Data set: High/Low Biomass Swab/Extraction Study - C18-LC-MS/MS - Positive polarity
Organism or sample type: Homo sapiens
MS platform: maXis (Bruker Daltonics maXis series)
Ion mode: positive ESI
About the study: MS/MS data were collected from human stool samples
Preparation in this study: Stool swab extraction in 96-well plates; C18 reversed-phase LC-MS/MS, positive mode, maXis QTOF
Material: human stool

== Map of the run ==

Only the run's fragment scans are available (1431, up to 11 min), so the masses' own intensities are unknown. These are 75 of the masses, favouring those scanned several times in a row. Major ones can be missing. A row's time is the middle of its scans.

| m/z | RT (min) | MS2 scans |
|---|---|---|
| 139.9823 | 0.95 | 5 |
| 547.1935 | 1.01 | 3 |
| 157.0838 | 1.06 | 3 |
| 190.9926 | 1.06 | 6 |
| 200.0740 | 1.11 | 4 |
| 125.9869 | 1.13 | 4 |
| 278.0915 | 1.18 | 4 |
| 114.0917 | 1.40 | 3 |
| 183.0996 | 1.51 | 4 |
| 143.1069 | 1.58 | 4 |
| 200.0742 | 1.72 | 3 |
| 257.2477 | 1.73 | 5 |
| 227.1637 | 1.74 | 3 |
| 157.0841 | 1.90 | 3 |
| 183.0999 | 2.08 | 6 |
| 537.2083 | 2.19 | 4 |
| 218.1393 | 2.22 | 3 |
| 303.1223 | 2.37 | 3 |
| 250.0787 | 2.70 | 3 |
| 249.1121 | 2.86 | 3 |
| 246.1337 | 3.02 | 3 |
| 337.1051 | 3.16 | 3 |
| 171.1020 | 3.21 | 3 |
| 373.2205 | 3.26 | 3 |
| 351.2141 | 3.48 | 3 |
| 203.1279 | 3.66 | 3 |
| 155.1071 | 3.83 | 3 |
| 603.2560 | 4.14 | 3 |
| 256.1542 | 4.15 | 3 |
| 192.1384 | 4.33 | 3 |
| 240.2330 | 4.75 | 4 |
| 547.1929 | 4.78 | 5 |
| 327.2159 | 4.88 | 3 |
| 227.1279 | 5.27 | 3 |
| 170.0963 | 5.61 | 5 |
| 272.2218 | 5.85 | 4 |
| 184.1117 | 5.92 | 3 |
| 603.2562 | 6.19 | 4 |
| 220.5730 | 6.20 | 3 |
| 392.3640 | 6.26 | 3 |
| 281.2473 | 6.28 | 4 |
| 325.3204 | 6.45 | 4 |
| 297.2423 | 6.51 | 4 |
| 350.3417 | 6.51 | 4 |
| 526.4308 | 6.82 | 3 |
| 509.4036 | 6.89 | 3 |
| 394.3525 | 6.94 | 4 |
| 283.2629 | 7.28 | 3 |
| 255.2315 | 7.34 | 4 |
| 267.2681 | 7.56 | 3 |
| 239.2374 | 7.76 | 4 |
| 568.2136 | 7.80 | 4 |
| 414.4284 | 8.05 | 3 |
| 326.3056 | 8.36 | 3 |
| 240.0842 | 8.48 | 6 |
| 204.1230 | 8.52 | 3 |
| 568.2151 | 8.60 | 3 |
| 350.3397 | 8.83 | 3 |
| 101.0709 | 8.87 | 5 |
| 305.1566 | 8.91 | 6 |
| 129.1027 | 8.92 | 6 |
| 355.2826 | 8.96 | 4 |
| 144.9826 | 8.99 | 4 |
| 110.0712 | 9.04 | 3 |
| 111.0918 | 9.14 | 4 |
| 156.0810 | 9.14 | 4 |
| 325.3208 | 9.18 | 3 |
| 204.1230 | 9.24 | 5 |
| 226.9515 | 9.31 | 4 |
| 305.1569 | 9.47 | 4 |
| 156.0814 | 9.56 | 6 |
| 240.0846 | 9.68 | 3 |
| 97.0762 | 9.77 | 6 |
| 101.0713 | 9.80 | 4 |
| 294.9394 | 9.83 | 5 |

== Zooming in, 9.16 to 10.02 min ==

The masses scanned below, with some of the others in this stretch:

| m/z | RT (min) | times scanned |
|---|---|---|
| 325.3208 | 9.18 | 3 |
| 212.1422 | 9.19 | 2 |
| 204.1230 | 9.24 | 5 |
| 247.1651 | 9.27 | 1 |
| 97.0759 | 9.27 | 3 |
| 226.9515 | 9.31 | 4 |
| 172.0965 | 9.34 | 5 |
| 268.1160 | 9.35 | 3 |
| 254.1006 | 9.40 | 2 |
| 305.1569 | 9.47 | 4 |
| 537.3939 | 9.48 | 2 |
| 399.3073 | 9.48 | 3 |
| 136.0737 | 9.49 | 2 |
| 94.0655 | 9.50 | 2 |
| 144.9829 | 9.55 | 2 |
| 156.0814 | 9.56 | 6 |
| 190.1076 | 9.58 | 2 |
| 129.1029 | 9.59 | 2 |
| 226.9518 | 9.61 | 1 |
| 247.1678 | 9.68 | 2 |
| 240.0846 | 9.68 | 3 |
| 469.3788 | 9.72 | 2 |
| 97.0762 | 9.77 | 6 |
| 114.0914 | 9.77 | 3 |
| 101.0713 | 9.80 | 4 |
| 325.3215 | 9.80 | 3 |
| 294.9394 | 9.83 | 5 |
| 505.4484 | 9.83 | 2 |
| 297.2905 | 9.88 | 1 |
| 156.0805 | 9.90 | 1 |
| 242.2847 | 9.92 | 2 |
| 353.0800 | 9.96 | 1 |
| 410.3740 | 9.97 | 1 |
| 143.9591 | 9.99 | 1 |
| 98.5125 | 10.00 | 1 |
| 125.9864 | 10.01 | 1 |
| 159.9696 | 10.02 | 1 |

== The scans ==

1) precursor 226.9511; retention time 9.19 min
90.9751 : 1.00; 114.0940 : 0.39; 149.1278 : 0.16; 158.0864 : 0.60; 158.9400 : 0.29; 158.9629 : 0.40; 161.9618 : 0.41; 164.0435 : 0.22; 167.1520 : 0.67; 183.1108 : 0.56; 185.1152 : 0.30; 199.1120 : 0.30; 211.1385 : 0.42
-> Reads as salt cluster ion. A better scan would help confirm this.

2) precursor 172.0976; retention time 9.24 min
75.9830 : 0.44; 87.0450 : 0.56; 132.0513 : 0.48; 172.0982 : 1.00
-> Ion formula probably C8H14NO3+. A better scan would help confirm this.

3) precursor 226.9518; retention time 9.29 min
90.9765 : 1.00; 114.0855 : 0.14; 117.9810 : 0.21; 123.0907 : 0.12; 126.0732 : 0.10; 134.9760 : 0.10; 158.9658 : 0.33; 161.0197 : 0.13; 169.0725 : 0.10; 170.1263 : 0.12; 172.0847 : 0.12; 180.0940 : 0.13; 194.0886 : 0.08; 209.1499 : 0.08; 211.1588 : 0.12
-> Reads as salt cluster ion. A better scan would help confirm this.

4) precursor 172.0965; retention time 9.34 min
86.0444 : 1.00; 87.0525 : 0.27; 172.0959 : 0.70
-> Ion formula probably C8H14NO3+. A better scan would help confirm this.

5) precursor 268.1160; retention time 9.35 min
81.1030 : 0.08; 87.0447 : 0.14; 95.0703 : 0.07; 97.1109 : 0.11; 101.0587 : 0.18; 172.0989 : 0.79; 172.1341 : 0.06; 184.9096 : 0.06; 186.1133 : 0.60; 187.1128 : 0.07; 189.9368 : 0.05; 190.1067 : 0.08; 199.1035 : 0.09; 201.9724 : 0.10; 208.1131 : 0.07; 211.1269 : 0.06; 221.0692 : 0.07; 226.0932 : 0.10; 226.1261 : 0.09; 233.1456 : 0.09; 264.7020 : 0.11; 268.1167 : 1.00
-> The ion is C11H19NNaO5+. A better scan would help confirm this.

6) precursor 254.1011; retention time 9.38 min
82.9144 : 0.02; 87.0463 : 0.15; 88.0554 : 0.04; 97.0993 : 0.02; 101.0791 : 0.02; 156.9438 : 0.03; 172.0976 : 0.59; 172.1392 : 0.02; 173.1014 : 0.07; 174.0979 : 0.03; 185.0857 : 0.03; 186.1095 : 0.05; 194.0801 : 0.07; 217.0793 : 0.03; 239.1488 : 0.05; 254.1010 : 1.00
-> [M+Na]+ of C10H17NO5; best candidate, uncertain: 2-[acetyl(2-acetyloxyethyl)amino]ethyl acetate, CC(=O)OCCN(CCOC(C)=O)C(C)=O. A better scan would help confirm this.
Candidates for C10H17NO5 [M+Na]+, with the chance of each: 2-[acetyl(2-acetyloxyethyl)amino]ethyl acetate, CC(=O)OCCN(CCOC(C)=O)C(C)=O (0.53) | something else (0.47)
Peaks: 172.0976 C8H14NO3+ (C2H3NaO2 lost) | 194.0801 C8H13NNaO3+ (C2H4O2 lost) | 254.1010 precursor

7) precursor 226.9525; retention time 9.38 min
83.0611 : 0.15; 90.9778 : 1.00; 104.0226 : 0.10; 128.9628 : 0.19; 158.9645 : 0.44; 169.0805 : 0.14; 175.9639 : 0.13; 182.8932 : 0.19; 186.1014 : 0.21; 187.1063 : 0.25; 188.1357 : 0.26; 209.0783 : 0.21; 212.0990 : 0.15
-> Reads as salt cluster ion. A better scan would help confirm this.

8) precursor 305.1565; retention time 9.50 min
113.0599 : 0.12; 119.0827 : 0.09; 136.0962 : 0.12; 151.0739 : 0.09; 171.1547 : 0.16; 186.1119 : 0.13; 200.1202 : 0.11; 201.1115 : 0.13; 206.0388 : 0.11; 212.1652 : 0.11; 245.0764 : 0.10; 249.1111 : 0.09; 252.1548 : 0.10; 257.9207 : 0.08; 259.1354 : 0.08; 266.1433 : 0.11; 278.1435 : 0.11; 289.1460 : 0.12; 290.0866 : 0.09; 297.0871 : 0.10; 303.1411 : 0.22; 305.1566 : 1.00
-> Neutral losses: HCN to 278.1435. Low-mass fragments fit 136.0962 C5H14NO3+. No formula scored well. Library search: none.

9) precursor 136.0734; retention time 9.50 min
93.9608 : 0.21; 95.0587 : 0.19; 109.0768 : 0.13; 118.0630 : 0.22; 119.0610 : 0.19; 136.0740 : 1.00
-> Ion formula probably C6H11NNaO+. This ion alone may not settle the call.

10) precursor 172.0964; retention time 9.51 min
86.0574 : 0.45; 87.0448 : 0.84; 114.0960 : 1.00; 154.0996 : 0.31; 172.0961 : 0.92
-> Ion formula probably C8H14NO3+. A better scan would help confirm this.

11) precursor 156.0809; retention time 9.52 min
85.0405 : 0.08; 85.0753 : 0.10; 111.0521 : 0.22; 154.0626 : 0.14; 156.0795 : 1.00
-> Ion formula probably C11H10N+. A better scan would help confirm this.

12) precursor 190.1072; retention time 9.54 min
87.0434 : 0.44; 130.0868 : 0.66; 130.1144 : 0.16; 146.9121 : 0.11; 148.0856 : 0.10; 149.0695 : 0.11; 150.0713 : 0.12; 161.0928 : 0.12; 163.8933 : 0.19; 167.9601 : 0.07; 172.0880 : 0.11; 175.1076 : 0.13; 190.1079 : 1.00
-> Ion formula probably C8H16NO4+.
Peaks: 87.0434 C4H7O2+ (C4H9NO2 lost) | 130.0868 C6H12NO2+ (C2H4O2 lost) | 190.1079 precursor

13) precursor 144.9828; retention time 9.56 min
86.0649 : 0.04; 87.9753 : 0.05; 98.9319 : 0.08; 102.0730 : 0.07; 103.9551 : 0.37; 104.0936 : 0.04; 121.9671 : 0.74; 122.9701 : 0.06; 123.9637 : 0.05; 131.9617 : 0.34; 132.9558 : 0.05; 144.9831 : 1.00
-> Reads as iron adduct ion (FeC3H7NO2+).

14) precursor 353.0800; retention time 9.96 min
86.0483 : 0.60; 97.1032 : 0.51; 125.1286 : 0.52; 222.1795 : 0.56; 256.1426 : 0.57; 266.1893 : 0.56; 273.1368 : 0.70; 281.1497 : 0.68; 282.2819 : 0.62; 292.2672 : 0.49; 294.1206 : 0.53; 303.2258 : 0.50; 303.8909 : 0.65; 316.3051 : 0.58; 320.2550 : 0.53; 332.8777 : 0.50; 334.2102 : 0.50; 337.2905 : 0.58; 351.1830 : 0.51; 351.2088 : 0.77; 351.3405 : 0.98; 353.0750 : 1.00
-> Ion formula probably C18H18KO5+. This ion alone may not settle the call. Much of the strong signal is not assigned to this ion.

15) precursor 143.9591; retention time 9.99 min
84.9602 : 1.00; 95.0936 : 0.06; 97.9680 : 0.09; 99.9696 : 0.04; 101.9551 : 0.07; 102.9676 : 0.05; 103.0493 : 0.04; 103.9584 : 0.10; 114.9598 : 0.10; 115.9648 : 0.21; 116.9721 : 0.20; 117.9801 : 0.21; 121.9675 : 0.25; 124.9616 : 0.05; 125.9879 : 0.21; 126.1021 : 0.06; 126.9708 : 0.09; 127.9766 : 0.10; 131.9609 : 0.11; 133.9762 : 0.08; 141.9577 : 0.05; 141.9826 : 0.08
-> Reads as inorganic or metal-containing ion. A better scan would help confirm this.

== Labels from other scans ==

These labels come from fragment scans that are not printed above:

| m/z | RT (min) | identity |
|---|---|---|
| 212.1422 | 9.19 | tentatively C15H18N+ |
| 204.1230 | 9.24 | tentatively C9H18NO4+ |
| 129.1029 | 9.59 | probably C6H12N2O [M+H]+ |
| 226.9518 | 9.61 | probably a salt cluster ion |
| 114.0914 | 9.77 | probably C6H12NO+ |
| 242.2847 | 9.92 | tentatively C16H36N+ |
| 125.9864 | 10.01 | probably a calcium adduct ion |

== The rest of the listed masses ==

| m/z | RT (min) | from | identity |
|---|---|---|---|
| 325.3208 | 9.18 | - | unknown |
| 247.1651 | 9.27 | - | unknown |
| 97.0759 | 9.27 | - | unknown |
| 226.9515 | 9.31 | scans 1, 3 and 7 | probably a salt cluster ion |
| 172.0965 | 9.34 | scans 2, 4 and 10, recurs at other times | tentatively C8H14NO3+ (perhaps background, or a peak's tail) |
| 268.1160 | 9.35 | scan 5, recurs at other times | probably C11H19NNaO5+ (perhaps background, or a peak's tail) |
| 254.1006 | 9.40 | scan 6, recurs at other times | tentatively 2-[acetyl(2-acetyloxyethyl)amino]ethyl acetate, C10H17NO5 [M+Na]+, usually a lab contaminant (perhaps background, or a peak's tail) |
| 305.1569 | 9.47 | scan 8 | unknown |
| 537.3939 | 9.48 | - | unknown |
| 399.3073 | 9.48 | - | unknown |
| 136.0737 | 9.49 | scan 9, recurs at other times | tentatively C6H11NNaO+ (perhaps background, or a peak's tail) |
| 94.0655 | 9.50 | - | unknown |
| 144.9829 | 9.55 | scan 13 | probably an iron adduct ion |
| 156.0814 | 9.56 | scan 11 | tentatively C11H10N+ |
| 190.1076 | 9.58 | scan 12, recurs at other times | tentatively C8H16NO4+ (perhaps background, or a peak's tail) |
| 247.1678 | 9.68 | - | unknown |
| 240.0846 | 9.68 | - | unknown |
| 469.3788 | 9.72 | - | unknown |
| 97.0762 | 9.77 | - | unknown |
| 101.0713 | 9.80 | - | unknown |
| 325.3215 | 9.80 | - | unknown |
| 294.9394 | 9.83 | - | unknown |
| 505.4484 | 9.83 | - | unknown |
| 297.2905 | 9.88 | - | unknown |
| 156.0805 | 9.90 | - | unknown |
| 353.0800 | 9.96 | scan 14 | tentatively C18H18KO5+ (the spectrum may be mixed) |
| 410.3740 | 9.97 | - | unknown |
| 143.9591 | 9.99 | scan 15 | probably an inorganic or metal-containing ion |
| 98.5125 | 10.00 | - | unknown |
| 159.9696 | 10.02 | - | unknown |